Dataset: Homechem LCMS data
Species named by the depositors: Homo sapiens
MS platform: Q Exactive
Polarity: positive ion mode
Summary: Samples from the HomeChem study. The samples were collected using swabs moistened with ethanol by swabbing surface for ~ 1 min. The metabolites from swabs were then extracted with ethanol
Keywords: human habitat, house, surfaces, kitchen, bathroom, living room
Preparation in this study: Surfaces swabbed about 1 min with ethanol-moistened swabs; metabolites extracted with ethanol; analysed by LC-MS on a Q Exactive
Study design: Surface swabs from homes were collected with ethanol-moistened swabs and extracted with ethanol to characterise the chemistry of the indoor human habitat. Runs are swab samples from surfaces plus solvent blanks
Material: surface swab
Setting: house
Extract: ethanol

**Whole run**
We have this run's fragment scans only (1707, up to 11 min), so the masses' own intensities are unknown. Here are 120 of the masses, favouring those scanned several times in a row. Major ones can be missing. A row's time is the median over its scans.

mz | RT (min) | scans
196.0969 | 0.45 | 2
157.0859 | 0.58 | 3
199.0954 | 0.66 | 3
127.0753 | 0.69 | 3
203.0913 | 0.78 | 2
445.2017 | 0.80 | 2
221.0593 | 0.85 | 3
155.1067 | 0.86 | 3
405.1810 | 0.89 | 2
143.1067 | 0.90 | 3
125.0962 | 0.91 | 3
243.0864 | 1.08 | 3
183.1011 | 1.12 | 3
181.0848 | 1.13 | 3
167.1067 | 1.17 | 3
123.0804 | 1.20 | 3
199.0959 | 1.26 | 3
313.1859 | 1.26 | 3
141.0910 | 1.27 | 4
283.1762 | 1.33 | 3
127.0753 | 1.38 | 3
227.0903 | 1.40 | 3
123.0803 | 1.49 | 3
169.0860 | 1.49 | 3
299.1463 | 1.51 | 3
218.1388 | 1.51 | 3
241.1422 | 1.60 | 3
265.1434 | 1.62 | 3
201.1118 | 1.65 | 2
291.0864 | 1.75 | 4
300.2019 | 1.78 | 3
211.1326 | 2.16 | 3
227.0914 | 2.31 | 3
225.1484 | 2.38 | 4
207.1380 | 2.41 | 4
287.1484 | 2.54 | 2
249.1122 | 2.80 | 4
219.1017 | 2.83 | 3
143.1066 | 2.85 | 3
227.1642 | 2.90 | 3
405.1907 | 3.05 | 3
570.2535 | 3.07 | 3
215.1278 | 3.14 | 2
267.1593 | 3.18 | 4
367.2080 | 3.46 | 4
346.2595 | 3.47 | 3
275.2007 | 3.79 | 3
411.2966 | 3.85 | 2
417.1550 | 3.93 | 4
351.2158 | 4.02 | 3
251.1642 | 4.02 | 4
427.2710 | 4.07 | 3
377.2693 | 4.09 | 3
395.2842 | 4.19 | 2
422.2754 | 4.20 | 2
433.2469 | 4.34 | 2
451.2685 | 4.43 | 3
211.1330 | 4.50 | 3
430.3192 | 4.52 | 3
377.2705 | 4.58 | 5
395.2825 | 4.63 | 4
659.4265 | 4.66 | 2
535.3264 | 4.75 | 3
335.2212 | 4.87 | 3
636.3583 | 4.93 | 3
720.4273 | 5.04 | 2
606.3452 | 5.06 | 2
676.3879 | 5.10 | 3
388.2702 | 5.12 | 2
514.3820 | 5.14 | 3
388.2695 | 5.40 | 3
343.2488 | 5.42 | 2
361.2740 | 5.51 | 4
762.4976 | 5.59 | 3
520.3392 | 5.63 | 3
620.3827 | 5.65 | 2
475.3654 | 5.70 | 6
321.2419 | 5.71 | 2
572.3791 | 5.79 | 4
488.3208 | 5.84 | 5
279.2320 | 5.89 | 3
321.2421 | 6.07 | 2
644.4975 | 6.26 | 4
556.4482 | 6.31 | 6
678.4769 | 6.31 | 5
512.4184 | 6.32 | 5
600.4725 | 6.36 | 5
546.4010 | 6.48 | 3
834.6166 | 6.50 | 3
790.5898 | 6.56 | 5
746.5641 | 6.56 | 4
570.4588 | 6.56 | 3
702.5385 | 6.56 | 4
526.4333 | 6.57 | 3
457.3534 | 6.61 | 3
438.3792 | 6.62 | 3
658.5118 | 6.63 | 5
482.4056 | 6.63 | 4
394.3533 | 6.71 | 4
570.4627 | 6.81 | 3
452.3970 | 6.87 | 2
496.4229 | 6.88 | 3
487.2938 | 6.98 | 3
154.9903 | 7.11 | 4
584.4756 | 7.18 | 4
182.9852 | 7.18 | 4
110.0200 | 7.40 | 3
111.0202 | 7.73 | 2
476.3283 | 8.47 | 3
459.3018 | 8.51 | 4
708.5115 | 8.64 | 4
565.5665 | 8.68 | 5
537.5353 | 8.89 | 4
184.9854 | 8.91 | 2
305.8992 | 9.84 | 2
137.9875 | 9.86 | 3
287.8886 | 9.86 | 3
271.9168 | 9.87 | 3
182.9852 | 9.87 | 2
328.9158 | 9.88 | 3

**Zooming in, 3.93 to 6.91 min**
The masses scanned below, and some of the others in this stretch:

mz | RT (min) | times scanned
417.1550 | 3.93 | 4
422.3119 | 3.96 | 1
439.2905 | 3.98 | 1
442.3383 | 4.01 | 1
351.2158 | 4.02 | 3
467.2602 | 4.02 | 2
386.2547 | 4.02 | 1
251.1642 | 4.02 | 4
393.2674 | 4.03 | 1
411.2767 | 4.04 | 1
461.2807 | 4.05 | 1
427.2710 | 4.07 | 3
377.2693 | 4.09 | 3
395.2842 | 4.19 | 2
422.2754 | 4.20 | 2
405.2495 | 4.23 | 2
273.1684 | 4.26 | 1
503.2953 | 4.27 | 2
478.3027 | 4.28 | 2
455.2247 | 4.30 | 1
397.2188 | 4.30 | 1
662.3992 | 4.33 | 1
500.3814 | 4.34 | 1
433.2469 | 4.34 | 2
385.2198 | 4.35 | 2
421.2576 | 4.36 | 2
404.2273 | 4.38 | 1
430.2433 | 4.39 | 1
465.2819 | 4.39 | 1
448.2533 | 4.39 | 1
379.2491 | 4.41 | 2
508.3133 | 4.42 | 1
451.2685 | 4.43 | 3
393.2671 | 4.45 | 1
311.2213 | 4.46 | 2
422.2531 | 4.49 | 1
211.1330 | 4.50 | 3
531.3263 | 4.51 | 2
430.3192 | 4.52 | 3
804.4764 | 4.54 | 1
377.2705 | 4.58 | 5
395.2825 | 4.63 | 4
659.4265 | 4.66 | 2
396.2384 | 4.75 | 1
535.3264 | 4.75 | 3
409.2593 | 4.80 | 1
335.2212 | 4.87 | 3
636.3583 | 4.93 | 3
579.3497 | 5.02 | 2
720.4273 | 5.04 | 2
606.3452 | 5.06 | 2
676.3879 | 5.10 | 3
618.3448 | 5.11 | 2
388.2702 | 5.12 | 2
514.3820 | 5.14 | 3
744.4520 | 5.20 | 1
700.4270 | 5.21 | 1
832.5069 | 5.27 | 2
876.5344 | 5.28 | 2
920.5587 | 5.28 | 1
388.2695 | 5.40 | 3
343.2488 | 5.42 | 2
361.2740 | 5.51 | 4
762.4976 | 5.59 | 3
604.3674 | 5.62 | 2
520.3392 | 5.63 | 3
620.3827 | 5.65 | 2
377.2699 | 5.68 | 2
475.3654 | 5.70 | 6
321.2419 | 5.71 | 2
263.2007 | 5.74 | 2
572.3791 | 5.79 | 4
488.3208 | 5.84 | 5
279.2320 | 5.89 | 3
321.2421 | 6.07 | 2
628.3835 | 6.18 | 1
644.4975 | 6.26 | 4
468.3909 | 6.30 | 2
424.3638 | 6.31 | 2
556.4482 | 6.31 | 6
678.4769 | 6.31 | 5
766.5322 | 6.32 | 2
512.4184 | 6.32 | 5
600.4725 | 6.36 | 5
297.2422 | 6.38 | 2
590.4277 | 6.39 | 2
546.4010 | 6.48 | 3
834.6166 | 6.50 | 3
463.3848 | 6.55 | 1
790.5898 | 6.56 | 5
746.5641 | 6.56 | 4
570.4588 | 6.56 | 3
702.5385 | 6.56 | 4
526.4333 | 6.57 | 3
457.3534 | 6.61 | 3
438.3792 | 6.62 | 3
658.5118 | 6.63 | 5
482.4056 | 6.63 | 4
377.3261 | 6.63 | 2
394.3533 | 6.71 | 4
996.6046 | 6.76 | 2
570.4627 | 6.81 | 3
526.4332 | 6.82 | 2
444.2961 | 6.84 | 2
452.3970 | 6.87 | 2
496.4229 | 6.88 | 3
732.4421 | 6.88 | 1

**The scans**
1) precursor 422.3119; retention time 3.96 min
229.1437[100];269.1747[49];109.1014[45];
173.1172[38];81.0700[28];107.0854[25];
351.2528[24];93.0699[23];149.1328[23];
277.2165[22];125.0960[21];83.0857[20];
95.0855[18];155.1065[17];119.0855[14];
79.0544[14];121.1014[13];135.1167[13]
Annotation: Likely the lipid MG 18:1;O3 (C21H40O7, [M+NH4]+). (p = 0.70).
Annotated peaks: 351.2528 C21H35O4+ | 277.2165 C18H29O2+ | 229.1437 C12H21O4+ | 173.1172 C9H17O3+ | 155.1065 C9H15O2+ | 149.1328 C11H17+ | 135.1167 C10H15+ | 125.0960 C8H13O+ | 121.1014 C9H13+ | 119.0855 C9H11+ | 109.1014 C8H13+ | 107.0854 C8H11+ | 95.0855 C7H11+ | 93.0699 C7H9+ | 83.0857 C6H11+ | 81.0700 C6H9+ | 79.0544 C6H7+

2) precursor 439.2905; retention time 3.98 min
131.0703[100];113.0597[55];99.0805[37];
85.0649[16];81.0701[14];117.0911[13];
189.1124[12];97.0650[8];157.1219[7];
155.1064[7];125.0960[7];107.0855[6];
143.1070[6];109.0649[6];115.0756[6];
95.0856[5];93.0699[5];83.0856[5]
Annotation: Ion formula probably C21H43O9+. This ion alone may not settle the call. (p = 0.73).
Annotated peaks: 189.1124 C9H17O4+ | 157.1219 C9H17O2+ | 155.1064 C9H15O2+ | 143.1070 C8H15O2+ | 131.0703 C6H11O3+ | 125.0960 C8H13O+ | 117.0911 C6H13O2+ | 115.0756 C6H11O2+ | 113.0597 C6H9O2+ | 109.0649 C7H9O+ | 107.0855 C8H11+ | 99.0805 C6H11O+ | 97.0650 C6H9O+ | 95.0856 C7H11+ | 93.0699 C7H9+ | 85.0649 C5H9O+ | 83.0856 C6H11+ | 81.0701 C6H9+

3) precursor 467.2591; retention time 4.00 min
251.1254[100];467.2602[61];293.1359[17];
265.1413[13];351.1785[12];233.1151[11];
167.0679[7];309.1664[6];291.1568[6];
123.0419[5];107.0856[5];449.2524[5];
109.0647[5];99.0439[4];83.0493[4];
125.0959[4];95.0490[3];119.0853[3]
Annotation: Ion formula probably C23H40NaO8+. This scan alone may not settle the call. (p = 0.69).
Annotated peaks: 467.2602 C23H40NaO8+ precursor | 449.2524 C23H38NaO7+ loss of H2O | 351.1785 C17H28NaO6+ | 309.1664 C15H26NaO5+ | 293.1359 C14H22NaO5+ | 291.1568 C15H24NaO4+ | 265.1413 C13H22NaO4+ | 251.1254 C12H20NaO4+ | 233.1151 C12H18NaO3+ | 167.0679 C7H12NaO3+ | 123.0419 C5H8NaO2+ | 109.0647 C7H9O+ | 107.0856 C8H11+ | 99.0439 C5H7O2+ | 83.0493 C5H7O+

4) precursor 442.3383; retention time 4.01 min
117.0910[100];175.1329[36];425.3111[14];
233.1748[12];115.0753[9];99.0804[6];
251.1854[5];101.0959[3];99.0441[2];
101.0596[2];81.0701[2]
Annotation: Likely PPG (7), CC(O)COC(C)COC(C)COC(C)COC(C)COC(C)COC(C)CO (C21H44O8, [M+NH4]+). (p = 0.75).
Annotated peaks: 425.3111 C21H45O8+ loss of NH3 | 251.1854 C12H27O5+ | 233.1748 C12H25O4+ | 175.1329 C9H19O3+ | 117.0910 C6H13O2+ | 115.0753 C6H11O2+ | 99.0804 C6H11O+
Structure candidates for C21H44O8 [M+NH4]+, most likely first: 0.75 PPG (7), CC(O)COC(C)COC(C)COC(C)COC(C)COC(C)COC(C)CO | 0.04 CC(O)COCC(C)OCC(C)OCC(C)OCC(C)OCC(C)OCC(C)O | 0.21 not listed

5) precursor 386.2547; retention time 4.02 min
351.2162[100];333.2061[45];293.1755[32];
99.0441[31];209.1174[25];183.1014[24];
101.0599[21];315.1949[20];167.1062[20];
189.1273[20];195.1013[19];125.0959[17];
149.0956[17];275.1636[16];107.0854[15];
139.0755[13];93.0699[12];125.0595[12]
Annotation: Ion formula probably C20H36NO6+. (p = 0.85).
Annotated peaks: 351.2162 C20H31O5+ loss of H2O + NH3 | 333.2061 C20H29O4+ loss of 2 H2O + NH3 | 315.1949 C20H27O3+ | 293.1755 C17H25O4+ | 275.1636 C17H23O3+ | 209.1174 C12H17O3+ | 195.1013 C11H15O3+ | 189.1273 C13H17O+ | 183.1014 C10H15O3+ | 167.1062 C10H15O2+ | 149.0956 C10H13O+ | 139.0755 C8H11O2+ | 125.0959 C8H13O+ | 125.0595 C7H9O2+ | 107.0854 C8H11+ | 101.0599 C5H9O2+ | 99.0441 C5H7O2+ | 93.0699 C7H9+

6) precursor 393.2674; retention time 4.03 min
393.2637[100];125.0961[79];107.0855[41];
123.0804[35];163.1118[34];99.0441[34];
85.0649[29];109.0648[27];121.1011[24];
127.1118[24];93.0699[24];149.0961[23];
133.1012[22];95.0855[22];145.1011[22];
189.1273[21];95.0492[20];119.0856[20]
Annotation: Ranked ion formulas (unconfirmed): C20H41O5S+ 0.89. Top candidate: [M+H]+ of C20H40O5S. If C20H41O5S+: fragments: 189.1273 C13H17O+, 163.1118 C11H15O+, 149.0961 C10H13O+, 145.1011 C11H13+, 133.1012 C10H13+, 127.1118 C8H15O+, 125.0961 C8H13O+, 123.0804 C8H11O+, 121.1011 C9H13+, 119.0856 C9H11+, 109.0648 C7H9O+, 107.0855 C8H11+, 99.0441 C5H7O2+, 95.0855 C7H11+, 95.0492 C6H7O+, 93.0699 C7H9+, 85.0649 C5H9O+. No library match.

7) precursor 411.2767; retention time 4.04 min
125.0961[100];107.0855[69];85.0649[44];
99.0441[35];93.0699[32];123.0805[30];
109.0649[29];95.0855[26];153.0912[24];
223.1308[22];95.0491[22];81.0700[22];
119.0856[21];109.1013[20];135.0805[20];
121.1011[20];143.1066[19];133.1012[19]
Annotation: Fragments with one fitting formula: 143.1066 C8H15O2+, 135.0805 C9H11O+, 133.1012 C10H13+, 125.0961 C8H13O+, 123.0805 C8H11O+, 121.1011 C9H13+, 119.0856 C9H11+, 109.1013 C8H13+, 109.0649 C7H9O+, 107.0855 C8H11+, 99.0441 C5H7O2+, 95.0855 C7H11+, 95.0491 C6H7O+, 93.0699 C7H9+, 85.0649 C5H9O+, 81.0700 C6H9+. Formula: undetermined. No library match.

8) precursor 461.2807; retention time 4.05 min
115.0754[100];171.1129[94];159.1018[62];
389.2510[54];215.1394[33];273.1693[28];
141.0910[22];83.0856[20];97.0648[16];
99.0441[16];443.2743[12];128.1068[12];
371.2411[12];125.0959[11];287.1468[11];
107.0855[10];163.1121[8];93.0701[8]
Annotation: Fragments with one fitting formula: 171.1129 C8H15N2O2+, 163.1121 C11H15O+, 159.1018 C8H15O3+, 141.0910 C8H13O2+, 128.1068 C7H14NO+, 125.0959 C8H13O+, 115.0754 C6H11O2+, 107.0855 C8H11+, 99.0441 C5H7O2+, 97.0648 C6H9O+, 93.0701 C7H9+, 83.0856 C6H11+. Formula: undetermined. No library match.

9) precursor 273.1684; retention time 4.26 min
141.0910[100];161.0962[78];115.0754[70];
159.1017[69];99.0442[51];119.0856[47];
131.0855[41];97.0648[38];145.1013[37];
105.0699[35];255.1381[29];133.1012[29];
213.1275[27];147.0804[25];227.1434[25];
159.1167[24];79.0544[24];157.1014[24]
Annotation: Ion formula probably C14H25O5+. This scan alone may not settle the call. (p = 0.69).
Annotated peaks: 161.0962 C11H13O+ | 159.1167 C12H15+ | 159.1017 C8H15O3+ | 157.1014 C12H13+ | 147.0804 C10H11O+ | 145.1013 C11H13+ | 141.0910 C8H13O2+ | 133.1012 C10H13+ | 131.0855 C10H11+ | 119.0856 C9H11+ | 115.0754 C6H11O2+ | 105.0699 C8H9+ | 99.0442 C5H7O2+ | 97.0648 C6H9O+ | 79.0544 C6H7+

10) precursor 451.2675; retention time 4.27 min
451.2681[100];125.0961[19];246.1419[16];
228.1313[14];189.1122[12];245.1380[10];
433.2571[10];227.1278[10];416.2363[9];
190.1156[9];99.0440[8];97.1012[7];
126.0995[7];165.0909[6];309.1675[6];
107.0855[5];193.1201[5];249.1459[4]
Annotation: Mass differences fit H2O to 433.2571. Fragments with one fitting formula: 125.0961 C8H13O+, 107.0855 C8H11+, 99.0440 C5H7O2+, 97.1012 C7H13+. Formula: undetermined. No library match.

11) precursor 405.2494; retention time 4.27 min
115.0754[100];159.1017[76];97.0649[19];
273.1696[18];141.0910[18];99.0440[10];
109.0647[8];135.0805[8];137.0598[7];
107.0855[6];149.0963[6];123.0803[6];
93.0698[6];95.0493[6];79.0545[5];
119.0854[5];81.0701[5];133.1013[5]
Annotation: Ion formula probably C20H37O8+.
Annotated peaks: 273.1696 C14H25O5+ | 159.1017 C8H15O3+ | 149.0963 C10H13O+ | 141.0910 C8H13O2+ | 137.0598 C8H9O2+ | 135.0805 C9H11O+ | 133.1013 C10H13+ | 123.0803 C8H11O+ | 119.0854 C9H11+ | 115.0754 C6H11O2+ | 109.0647 C7H9O+ | 107.0855 C8H11+ | 99.0440 C5H7O2+ | 97.0649 C6H9O+ | 95.0493 C6H7O+ | 93.0698 C7H9+ | 81.0701 C6H9+ | 79.0545 C6H7+

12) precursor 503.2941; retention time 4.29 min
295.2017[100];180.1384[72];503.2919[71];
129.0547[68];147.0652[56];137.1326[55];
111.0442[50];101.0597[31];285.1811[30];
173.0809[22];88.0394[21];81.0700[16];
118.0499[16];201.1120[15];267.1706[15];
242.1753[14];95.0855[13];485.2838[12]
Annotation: Mass differences fit H2O to 485.2838. Ranked ion formulas (unconfirmed): C28H43N2O4S+ 0.62; C24H43N2O9+ 0.18. Top candidate: [M+H]+ of C28H42N2O4S. If C28H43N2O4S+: peaks explained: 485.2838 C28H41N2O3S+, 295.2017 C16H27N2O3+, 285.1811 C14H25N2O4+, 267.1706 C14H23N2O3+, 242.1753 C13H24NO3+, 201.1120 C10H17O4+, 180.1384 C11H18NO+, 173.0809 C8H13O4+, 147.0652 C6H11O4+, 137.1326 C10H17+, 129.0547 C6H9O3+, 118.0499 C4H8NO3+, 111.0442 C6H7O2+, 101.0597 C5H9O2+, 95.0855 C7H11+, 88.0394 C3H6NO2+, 81.0700 C6H9+. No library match.

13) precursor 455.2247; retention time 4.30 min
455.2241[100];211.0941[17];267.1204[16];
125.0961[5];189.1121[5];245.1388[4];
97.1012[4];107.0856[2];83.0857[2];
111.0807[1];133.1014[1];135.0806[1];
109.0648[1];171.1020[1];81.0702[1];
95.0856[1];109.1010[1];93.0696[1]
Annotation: Ion formula probably C21H36NaO9+.
Annotated peaks: 455.2241 C21H36NaO9+ precursor | 267.1204 C12H20NaO5+ | 245.1388 C12H21O5+ | 211.0941 C9H16NaO4+ | 189.1121 C9H17O4+ | 171.1020 C9H15O3+ | 135.0806 C9H11O+ | 133.1014 C10H13+ | 125.0961 C8H13O+ | 111.0807 C7H11O+ | 109.1010 C8H13+ | 109.0648 C7H9O+ | 107.0856 C8H11+ | 97.1012 C7H13+ | 95.0856 C7H11+ | 93.0696 C7H9+ | 83.0857 C6H11+ | 81.0702 C6H9+

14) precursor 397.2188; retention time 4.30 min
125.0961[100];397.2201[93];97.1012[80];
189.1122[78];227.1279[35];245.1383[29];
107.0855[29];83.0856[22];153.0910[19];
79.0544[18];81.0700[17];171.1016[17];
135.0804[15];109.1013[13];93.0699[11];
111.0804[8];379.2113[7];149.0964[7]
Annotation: Fragments with one fitting formula: 171.1016 C9H15O3+, 149.0964 C10H13O+, 135.0804 C9H11O+, 125.0961 C8H13O+, 111.0804 C7H11O+, 109.1013 C8H13+, 107.0855 C8H11+, 97.1012 C7H13+, 93.0699 C7H9+, 83.0856 C6H11+, 81.0700 C6H9+, 79.0544 C6H7+. Ranked ion formulas (unconfirmed): C16H33N2O9+ 0.41; C19H34NaO7+ 0.10. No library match.

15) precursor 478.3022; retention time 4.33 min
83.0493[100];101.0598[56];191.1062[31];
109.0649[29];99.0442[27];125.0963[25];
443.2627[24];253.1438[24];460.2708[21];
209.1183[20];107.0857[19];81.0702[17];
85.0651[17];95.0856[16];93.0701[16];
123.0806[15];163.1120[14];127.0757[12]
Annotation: Ion formula probably C23H44NO9+. (p = 0.85).
Annotated peaks: 443.2627 C23H39O8+ loss of H2O + NH3 | 253.1438 C14H21O4+ | 191.1062 C12H15O2+ | 163.1120 C11H15O+ | 127.0757 C7H11O2+ | 125.0963 C8H13O+ | 123.0806 C8H11O+ | 109.0649 C7H9O+ | 107.0857 C8H11+ | 101.0598 C5H9O2+ | 99.0442 C5H7O2+ | 95.0856 C7H11+ | 93.0701 C7H9+ | 85.0651 C5H9O+ | 83.0493 C5H7O+ | 81.0702 C6H9+

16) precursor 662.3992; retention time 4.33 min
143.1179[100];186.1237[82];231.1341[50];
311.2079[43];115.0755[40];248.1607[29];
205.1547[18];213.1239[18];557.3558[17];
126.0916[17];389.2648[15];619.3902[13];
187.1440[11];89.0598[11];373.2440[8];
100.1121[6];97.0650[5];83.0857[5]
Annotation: Fragments with one fitting formula: 143.1179 C7H15N2O+, 126.0916 C7H12NO+, 115.0755 C6H11O2+, 100.1121 C6H14N+, 89.0598 C4H9O2+. Ranked ion formulas (unconfirmed): C33H57N3NaO9+ 0.20. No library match.

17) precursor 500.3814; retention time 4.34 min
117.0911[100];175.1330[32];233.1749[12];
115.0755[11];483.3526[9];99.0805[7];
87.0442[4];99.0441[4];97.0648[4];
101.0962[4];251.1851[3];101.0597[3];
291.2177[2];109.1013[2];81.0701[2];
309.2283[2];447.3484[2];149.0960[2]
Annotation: Likely PPG (8), CC(O)COC(C)COC(C)COC(C)COC(C)COC(C)COC(C)COC(C)CO (C24H50O9, [M+NH4]+). (p = 0.75). Class: Organooxygen compounds.
Annotated peaks: 483.3526 C24H51O9+ loss of NH3 | 233.1749 C12H25O4+ | 175.1330 C9H19O3+ | 117.0911 C6H13O2+ | 115.0755 C6H11O2+ | 99.0805 C6H11O+ | 87.0442 C4H7O2+
Structure candidates for C24H50O9 [M+NH4]+, most likely first: 0.75 PPG (8), CC(O)COC(C)COC(C)COC(C)COC(C)COC(C)COC(C)COC(C)CO | 0.05 OCCCOCCCOCCCOCCCOCCCOCCCOCCCOCCCO | 0.04 CC(O)COC(C)COC(C)COC(C)COCC(C)OCC(C)OCC(C)OCC(C)O | 0.16 not listed

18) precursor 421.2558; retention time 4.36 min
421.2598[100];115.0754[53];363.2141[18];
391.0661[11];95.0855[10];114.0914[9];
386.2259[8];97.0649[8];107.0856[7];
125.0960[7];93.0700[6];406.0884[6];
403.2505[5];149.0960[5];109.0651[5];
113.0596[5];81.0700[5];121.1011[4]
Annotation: Fragments with one fitting formula: 149.0960 C10H13O+, 125.0960 C8H13O+, 121.1011 C9H13+, 115.0754 C6H11O2+, 114.0914 C6H12NO+, 113.0596 C6H9O2+, 109.0651 C7H9O+, 107.0856 C8H11+, 97.0649 C6H9O+, 95.0855 C7H11+, 93.0700 C7H9+, 81.0700 C6H9+. Formula: undetermined. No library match.

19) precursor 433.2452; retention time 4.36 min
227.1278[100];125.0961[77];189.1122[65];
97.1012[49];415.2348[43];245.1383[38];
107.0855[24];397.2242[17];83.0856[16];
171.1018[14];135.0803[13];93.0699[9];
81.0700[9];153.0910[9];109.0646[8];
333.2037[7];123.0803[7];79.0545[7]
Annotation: Probably not a sample metabolite as such: magnesium adduct ion, MgC18H39N3O5S+. (p = 0.54)

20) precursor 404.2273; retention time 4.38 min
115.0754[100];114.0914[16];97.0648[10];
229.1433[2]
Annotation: Ranked ion formulas (unconfirmed): C19H34NO8+ 0.85. If C19H34NO8+: assigned ions: 115.0754 C6H11O2+, 97.0648 C6H9O+. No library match.

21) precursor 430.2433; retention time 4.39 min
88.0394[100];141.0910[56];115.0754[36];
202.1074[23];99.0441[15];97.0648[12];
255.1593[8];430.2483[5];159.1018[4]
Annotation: Ranked ion formulas (unconfirmed): C21H36NO8+ 0.87. If C21H36NO8+: peaks explained: 255.1593 C14H23O4+, 202.1074 C9H16NO4+, 141.0910 C8H13O2+, 115.0754 C6H11O2+, 99.0441 C5H7O2+, 97.0648 C6H9O+. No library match.

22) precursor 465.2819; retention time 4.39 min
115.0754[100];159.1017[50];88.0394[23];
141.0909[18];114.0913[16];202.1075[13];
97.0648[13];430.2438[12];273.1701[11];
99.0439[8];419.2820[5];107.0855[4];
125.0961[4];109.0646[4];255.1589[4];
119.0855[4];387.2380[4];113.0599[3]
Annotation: Mass differences fit H2O + NH3 to 430.2438. Fragments with one fitting formula: 159.1017 C8H15O3+, 141.0909 C8H13O2+, 115.0754 C6H11O2+, 114.0913 C6H12NO+, 99.0439 C5H7O2+, 97.0648 C6H9O+, 88.0394 C3H6NO2+. Formula: undetermined. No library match.

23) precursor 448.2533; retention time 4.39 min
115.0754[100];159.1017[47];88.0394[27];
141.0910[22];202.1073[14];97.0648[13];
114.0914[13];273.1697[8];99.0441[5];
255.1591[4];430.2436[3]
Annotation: The ion is best explained as C21H38NO9+.
Annotated peaks: 273.1697 C14H25O5+ | 202.1073 C9H16NO4+ | 159.1017 C8H15O3+ | 141.0910 C8H13O2+ | 115.0754 C6H11O2+ | 114.0914 C6H12NO+ | 99.0441 C5H7O2+ | 97.0648 C6H9O+ | 88.0394 C3H6NO2+

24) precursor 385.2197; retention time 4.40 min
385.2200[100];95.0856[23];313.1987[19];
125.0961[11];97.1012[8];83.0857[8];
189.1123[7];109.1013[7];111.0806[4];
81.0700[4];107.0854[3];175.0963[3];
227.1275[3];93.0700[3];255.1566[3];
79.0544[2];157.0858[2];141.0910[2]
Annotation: Fragments with one fitting formula: 157.0858 C8H13O3+, 141.0910 C8H13O2+, 125.0961 C8H13O+, 111.0806 C7H11O+, 109.1013 C8H13+, 107.0854 C8H11+, 97.1012 C7H13+, 95.0856 C7H11+, 93.0700 C7H9+, 83.0857 C6H11+, 81.0700 C6H9+, 79.0544 C6H7+. Ranked ion formulas (unconfirmed): C18H34NaO7+ 0.13. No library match.

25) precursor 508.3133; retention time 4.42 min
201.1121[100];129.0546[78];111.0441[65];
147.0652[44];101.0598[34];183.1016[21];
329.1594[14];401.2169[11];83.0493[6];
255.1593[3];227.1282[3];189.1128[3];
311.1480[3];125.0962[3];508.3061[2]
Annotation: Likely O=C(CCCCC(=O)OCCCCOC(=O)CCCCC(=O)OCCCCO)OCCCCO (C24H42O10, [M+NH4]+). (p = 0.78). Class: Carboxylic acids and derivatives.
Annotated peaks: 508.3061 C24H46NO10+ precursor | 201.1121 C10H17O4+ from *C(=O)CCCCC(=O)OCCCCO | 183.1016 C10H15O3+ | 147.0652 C6H11O4+ | 129.0546 C6H9O3+ | 111.0441 C6H7O2+ | 101.0598 C5H9O2+ | 83.0493 C5H7O+
Structure candidates for C24H42O10 [M+NH4]+, most likely first: 0.78 O=C(CCCCC(=O)OCCCCOC(=O)CCCCC(=O)OCCCCO)OCCCCO | 0.22 not listed

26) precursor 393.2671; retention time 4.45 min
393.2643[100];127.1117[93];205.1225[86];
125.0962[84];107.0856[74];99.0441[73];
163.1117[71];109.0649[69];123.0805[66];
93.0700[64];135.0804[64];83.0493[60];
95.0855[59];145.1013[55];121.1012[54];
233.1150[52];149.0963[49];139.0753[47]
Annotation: Level 4: C20H40O5S | [M+H]+.
Annotated peaks: 393.2643 C20H41O5S+ precursor | 205.1225 C13H17O2+ | 163.1117 C11H15O+ | 149.0963 C10H13O+ | 145.1013 C11H13+ | 139.0753 C8H11O2+ | 135.0804 C9H11O+ | 127.1117 C8H15O+ | 125.0962 C8H13O+ | 123.0805 C8H11O+ | 121.1012 C9H13+ | 109.0649 C7H9O+ | 107.0856 C8H11+ | 99.0441 C5H7O2+ | 95.0855 C7H11+ | 93.0700 C7H9+ | 83.0493 C5H7O+

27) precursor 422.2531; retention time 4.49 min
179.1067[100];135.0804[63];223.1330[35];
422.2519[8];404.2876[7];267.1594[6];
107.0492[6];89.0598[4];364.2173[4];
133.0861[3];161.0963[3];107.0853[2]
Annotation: Ion C23H36NO6+, likely [M+NH4]+ of C23H32O6; structure open. (p = 0.98).
Annotated peaks: 422.2519 C23H36NO6+ precursor | 267.1594 C15H23O4+ | 223.1330 C13H19O3+ | 179.1067 C11H15O2+ | 135.0804 C9H11O+ | 107.0492 C7H7O+
Structure candidates for C23H32O6 [M+NH4]+, most likely first: 0.18 CC(C)(c1ccc(OCCOCCO)cc1)c1ccc(OCCOCCO)cc1 | 0.18 CC(C)(c1ccc(OCCO)cc1)c1ccc(OCCOCCOCCO)cc1 (in silico) | 0.64 not listed

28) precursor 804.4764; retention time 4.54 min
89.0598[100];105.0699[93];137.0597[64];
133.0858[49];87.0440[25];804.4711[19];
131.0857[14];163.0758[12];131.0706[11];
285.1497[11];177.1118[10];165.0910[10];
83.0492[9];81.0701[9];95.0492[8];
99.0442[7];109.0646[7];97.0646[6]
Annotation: Fragments with one fitting formula: 133.0858 C6H13O3+, 131.0857 C10H11+, 131.0706 C6H11O3+, 109.0646 C7H9O+, 105.0699 C8H9+, 99.0442 C5H7O2+, 97.0646 C6H9O+, 95.0492 C6H7O+, 89.0598 C4H9O2+, 87.0440 C4H7O2+, 83.0492 C5H7O+, 81.0701 C6H9+. Formula: undetermined. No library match.

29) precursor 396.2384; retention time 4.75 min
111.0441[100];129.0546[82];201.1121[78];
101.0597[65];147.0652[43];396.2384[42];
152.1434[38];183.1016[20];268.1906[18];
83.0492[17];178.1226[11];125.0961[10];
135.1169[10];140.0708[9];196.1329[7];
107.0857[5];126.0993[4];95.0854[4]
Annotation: Formula only (level 4): C21H33NO6, [M+H]+.
Annotated peaks: 396.2384 C21H34NO6+ precursor | 268.1906 C15H26NO3+ | 201.1121 C10H17O4+ | 196.1329 C11H18NO2+ | 183.1016 C10H15O3+ | 178.1226 C11H16NO+ | 152.1434 C10H18N+ | 147.0652 C6H11O4+ | 140.0708 C7H10NO2+ | 135.1169 C10H15+ | 129.0546 C6H9O3+ | 125.0961 C8H13O+ | 111.0441 C6H7O2+ | 107.0857 C8H11+ | 101.0597 C5H9O2+ | 95.0854 C7H11+ | 83.0492 C5H7O+

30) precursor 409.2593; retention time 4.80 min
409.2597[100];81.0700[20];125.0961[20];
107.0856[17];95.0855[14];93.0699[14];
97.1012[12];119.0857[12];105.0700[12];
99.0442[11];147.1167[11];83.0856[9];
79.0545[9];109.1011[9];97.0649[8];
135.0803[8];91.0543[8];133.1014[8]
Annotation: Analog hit: a known compound | CC(=O)OC1C(=O)C(C)=C(CCC(C)CC(=O)O)C2(C)CCCC(C)(C)C12 | [M+H]+ | delta +30.0106 | +CH2O. Likely C23H36O6, observed as [M+H]+. Treat the relationship as a lead only.
Annotated peaks: 409.2597 C23H37O6+ precursor | 147.1167 C11H15+ | 135.0803 C9H11O+ | 133.1014 C10H13+ | 125.0961 C8H13O+ | 119.0857 C9H11+ | 109.1011 C8H13+ | 107.0856 C8H11+ | 105.0700 C8H9+ | 99.0442 C5H7O2+ | 97.0649 C6H9O+ | 95.0855 C7H11+ | 93.0699 C7H9+ | 91.0543 C7H7+ | 83.0856 C6H11+ | 81.0700 C6H9+ | 79.0545 C6H7+

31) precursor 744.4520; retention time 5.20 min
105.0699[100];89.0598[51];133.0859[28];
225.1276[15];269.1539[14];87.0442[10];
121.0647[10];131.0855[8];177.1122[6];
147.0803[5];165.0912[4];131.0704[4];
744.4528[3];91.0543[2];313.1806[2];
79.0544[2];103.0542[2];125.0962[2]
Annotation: Ion C38H66NO13+, likely [M+NH4]+ of C38H62O13; structure open. (p = 0.87).
Annotated peaks: 744.4528 C38H66NO13+ precursor | 269.1539 C18H21O2+ | 225.1276 C16H17O+ | 177.1122 C8H17O4+ | 165.0912 C10H13O2+ | 147.0803 C10H11O+ | 133.0859 C6H13O3+ | 131.0855 C10H11+ | 121.0647 C8H9O+ | 105.0699 C8H9+ | 89.0598 C4H9O2+ | 87.0442 C4H7O2+

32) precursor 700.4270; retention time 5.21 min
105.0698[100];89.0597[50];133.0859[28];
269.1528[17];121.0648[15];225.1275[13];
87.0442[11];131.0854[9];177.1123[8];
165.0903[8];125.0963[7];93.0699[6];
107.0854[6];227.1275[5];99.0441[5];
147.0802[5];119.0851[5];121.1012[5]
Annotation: Ion C36H62NO12+, likely [M+NH4]+ of C36H58O12; structure open. (p = 0.92).
Annotated peaks: 269.1528 C18H21O2+ | 227.1275 C12H19O4+ | 225.1275 C16H17O+ | 177.1123 C8H17O4+ | 165.0903 C10H13O2+ | 147.0802 C10H11O+ | 133.0859 C6H13O3+ | 131.0854 C10H11+ | 125.0963 C8H13O+ | 121.1012 C9H13+ | 121.0648 C8H9O+ | 119.0851 C9H11+ | 107.0854 C8H11+ | 105.0698 C8H9+ | 99.0441 C5H7O2+ | 93.0699 C7H9+ | 89.0597 C4H9O2+ | 87.0442 C4H7O2+

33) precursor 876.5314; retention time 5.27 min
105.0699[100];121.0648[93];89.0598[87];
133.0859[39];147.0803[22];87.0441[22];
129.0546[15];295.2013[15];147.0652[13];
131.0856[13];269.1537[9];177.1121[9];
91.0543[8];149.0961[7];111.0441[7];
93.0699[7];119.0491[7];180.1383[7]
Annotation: Ion C44H78NO16+, likely [M+NH4]+ of C44H74O16; structure open. (p = 0.73).
Annotated peaks: 269.1537 C18H21O2+ | 180.1383 C11H18NO+ | 177.1121 C8H17O4+ | 149.0961 C10H13O+ | 147.0803 C10H11O+ | 147.0652 C6H11O4+ | 133.0859 C6H13O3+ | 131.0856 C10H11+ | 129.0546 C6H9O3+ | 121.0648 C8H9O+ | 119.0491 C8H7O+ | 111.0441 C6H7O2+ | 105.0699 C8H9+ | 93.0699 C7H9+ | 91.0543 C7H7+ | 89.0598 C4H9O2+ | 87.0441 C4H7O2+

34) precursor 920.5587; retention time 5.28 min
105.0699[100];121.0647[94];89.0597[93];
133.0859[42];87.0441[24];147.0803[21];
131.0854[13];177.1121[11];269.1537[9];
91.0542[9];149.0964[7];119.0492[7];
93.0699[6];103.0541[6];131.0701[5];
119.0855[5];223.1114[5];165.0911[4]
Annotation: Ion C46H82NO17+, likely [M+NH4]+ of C46H78O17; structure open. (p = 0.78).
Annotated peaks: 269.1537 C18H21O2+ | 223.1114 C16H15O+ | 177.1121 C8H17O4+ | 165.0911 C10H13O2+ | 149.0964 C10H13O+ | 147.0803 C10H11O+ | 133.0859 C6H13O3+ | 131.0854 C10H11+ | 131.0701 C6H11O3+ | 121.0647 C8H9O+ | 119.0855 C9H11+ | 119.0492 C8H7O+ | 105.0699 C8H9+ | 103.0541 C8H7+ | 93.0699 C7H9+ | 91.0542 C7H7+ | 89.0597 C4H9O2+ | 87.0441 C4H7O2+

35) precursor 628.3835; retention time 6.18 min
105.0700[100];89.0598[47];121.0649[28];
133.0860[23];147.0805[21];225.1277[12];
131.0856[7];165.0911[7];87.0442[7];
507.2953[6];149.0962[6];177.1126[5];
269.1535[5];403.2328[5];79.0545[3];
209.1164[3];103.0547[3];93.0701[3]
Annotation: Ion formula probably C36H54NO8+. This scan alone may not settle the call. (p = 0.76).
Annotated peaks: 507.2953 C28H43O8+ | 403.2328 C20H35O8+ | 269.1535 C18H21O2+ | 225.1277 C16H17O+ | 165.0911 C10H13O2+ | 149.0962 C10H13O+ | 147.0805 C10H11O+ | 131.0856 C10H11+ | 121.0649 C8H9O+ | 105.0700 C8H9+ | 87.0442 C4H7O2+

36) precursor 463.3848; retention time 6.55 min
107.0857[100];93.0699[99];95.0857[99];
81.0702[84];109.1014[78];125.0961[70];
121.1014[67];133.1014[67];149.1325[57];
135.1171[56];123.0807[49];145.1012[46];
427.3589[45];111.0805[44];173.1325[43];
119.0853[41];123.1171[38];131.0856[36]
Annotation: Fragments with one fitting formula: 173.1325 C13H17+, 149.1325 C11H17+, 145.1012 C11H13+, 135.1171 C10H15+, 133.1014 C10H13+, 131.0856 C10H11+, 125.0961 C8H13O+, 123.1171 C9H15+, 123.0807 C8H11O+, 121.1014 C9H13+, 119.0853 C9H11+, 111.0805 C7H11O+, 109.1014 C8H13+, 107.0857 C8H11+, 95.0857 C7H11+, 93.0699 C7H9+, 81.0702 C6H9+. Formula: undetermined. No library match.

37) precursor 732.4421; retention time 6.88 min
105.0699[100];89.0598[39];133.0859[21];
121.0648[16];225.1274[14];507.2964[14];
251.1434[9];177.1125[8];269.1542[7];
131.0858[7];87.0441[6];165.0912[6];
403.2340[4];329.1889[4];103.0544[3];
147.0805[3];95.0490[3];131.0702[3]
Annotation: Fragments with one fitting formula: 133.0859 C6H13O3+, 131.0858 C10H11+, 121.0648 C8H9O+, 105.0699 C8H9+, 89.0598 C4H9O2+, 87.0441 C4H7O2+. Formula: undetermined. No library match.

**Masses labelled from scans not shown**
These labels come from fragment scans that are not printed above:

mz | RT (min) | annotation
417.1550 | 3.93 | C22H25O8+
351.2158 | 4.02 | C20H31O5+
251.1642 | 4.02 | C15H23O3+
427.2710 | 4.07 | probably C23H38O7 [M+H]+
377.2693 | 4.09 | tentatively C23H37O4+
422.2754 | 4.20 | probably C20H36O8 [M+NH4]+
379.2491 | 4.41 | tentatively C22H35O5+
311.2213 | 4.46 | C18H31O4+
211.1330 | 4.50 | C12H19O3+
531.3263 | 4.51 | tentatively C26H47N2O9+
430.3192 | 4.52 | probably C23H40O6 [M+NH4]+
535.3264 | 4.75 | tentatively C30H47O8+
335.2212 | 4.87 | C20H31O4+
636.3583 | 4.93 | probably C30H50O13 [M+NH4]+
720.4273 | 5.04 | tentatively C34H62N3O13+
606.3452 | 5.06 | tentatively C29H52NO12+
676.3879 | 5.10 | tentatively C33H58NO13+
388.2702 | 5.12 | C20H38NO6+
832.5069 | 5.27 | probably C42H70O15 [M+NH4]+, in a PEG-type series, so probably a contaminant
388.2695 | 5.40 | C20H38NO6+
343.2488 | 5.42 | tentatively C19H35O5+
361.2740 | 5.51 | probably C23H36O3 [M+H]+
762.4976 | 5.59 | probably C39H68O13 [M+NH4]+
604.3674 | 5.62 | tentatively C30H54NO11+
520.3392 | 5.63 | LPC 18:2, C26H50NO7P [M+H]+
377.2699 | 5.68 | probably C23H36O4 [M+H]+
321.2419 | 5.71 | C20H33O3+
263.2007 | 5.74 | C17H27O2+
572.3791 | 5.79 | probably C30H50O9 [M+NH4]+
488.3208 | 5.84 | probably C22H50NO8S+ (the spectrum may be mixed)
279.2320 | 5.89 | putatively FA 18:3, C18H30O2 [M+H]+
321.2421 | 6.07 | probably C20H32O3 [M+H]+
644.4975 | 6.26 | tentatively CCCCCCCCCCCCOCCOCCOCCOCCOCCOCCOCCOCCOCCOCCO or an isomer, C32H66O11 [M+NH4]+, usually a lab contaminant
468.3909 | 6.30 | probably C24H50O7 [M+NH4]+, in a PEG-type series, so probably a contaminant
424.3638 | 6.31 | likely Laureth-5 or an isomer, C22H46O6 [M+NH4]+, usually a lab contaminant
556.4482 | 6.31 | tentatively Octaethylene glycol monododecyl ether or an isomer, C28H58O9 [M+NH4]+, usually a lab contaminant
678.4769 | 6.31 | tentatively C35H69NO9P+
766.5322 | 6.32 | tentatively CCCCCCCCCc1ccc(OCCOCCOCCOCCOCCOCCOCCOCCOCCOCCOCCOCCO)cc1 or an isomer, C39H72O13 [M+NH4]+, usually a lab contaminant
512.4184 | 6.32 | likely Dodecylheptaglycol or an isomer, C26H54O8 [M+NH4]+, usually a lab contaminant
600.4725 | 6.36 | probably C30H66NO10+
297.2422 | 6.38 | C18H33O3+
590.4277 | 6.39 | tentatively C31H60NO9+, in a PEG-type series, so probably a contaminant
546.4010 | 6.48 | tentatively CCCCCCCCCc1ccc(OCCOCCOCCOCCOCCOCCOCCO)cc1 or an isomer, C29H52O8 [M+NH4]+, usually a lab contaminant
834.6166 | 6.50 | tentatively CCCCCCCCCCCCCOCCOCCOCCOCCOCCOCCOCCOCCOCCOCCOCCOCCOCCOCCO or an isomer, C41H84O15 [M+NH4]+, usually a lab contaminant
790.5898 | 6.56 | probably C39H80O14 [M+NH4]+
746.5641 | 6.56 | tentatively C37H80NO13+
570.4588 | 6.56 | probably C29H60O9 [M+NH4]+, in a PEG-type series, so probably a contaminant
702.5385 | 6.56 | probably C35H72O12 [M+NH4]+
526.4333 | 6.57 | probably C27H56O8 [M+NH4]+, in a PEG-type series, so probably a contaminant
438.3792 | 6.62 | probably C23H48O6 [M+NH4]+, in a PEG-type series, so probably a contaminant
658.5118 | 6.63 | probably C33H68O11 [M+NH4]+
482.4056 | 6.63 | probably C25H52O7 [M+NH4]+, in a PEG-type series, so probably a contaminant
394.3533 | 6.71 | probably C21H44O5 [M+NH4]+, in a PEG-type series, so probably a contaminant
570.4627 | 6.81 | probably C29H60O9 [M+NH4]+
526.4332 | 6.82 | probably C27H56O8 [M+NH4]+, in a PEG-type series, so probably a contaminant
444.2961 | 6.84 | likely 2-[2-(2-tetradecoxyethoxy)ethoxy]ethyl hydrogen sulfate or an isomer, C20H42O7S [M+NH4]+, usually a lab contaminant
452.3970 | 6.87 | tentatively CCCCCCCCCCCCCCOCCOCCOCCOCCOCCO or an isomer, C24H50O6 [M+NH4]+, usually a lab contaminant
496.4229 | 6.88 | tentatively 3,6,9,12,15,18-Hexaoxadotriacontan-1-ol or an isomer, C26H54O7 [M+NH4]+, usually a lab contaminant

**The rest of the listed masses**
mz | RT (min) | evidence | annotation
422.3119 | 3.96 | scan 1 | likely MG 18:1;O3, C21H40O7 [M+NH4]+
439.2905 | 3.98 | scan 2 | tentatively C21H43O9+
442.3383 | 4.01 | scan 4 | likely PPG (7), C21H44O8 [M+NH4]+, usually a lab contaminant
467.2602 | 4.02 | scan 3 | tentatively C23H40NaO8+
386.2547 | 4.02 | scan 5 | tentatively C20H36NO6+
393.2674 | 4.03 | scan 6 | unknown
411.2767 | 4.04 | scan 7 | unknown
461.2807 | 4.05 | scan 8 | unknown
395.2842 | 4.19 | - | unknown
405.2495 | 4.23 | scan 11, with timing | probably [M+H]+ of the molecule that gives 422.2754 (C20H36O8)
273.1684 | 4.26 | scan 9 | tentatively C14H25O5+
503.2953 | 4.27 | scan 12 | unknown
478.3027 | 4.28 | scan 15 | tentatively C23H44NO9+
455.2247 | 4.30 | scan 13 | tentatively C21H36NaO9+
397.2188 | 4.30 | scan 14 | unknown
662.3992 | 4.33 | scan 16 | unknown
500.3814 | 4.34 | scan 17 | likely PPG (8), C24H50O9 [M+NH4]+, usually a lab contaminant
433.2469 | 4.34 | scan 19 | probably a magnesium adduct ion
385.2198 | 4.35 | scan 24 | unknown
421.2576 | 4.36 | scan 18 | unknown
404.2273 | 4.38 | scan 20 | unknown
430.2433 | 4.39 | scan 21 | unknown
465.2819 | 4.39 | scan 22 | unknown
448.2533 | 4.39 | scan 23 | C21H38NO9+
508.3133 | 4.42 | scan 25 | likely O=C(CCCCC(=O)OCCCCOC(=O)CCCCC(=O)OCCCCO)OCCCCO, C24H42O10 [M+NH4]+, usually a lab contaminant
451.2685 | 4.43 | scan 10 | unknown
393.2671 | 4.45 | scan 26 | probably C20H40O5S [M+H]+
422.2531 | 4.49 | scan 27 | probably C23H32O6 [M+NH4]+
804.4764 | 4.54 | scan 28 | unknown
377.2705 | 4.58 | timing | probably [M+H-2H2O]+ of the molecule that gives 430.3192 (C23H40O6)
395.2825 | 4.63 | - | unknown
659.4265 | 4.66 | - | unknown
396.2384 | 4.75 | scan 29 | probably C21H33NO6 [M+H]+
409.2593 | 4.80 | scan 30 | probably C23H36O6 [M+H]+
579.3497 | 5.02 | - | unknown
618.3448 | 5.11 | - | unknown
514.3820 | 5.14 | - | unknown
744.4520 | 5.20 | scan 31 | probably C38H62O13 [M+NH4]+, in a PEG-type series, so probably a contaminant
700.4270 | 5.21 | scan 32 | probably C36H58O12 [M+NH4]+, in a PEG-type series, so probably a contaminant
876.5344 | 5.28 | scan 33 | probably C44H74O16 [M+NH4]+, in a PEG-type series, so probably a contaminant
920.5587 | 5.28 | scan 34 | probably C46H78O17 [M+NH4]+, in a PEG-type series, so probably a contaminant
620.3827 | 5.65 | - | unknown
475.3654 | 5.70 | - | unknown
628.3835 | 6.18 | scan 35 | tentatively C36H54NO8+, in a PEG-type series, so probably a contaminant
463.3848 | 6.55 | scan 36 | unknown
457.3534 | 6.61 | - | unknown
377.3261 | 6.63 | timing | probably [M+H]+ of the molecule that gives 394.3533 (C21H44O5), in a PEG-type series, so probably a contaminant
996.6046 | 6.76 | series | probably an ethoxylated polymer, in a series 44.026 Da apart in neutral mass
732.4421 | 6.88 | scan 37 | unknown

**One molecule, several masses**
- At 4.20 min, 2 masses probably come from one molecule, C20H36O8: 422.2754 [M+NH4]+ and 405.2495 [M+H]+.
- At 4.52 min, 2 masses probably come from one molecule, C23H40O6: 430.3192 [M+NH4]+ and 377.2705 [M+H-2H2O]+.
- At 6.71 min, 2 masses probably come from one molecule, C21H44O5, in a PEG-type series, so probably a contaminant: 394.3533 [M+NH4]+ and 377.3261 [M+H]+.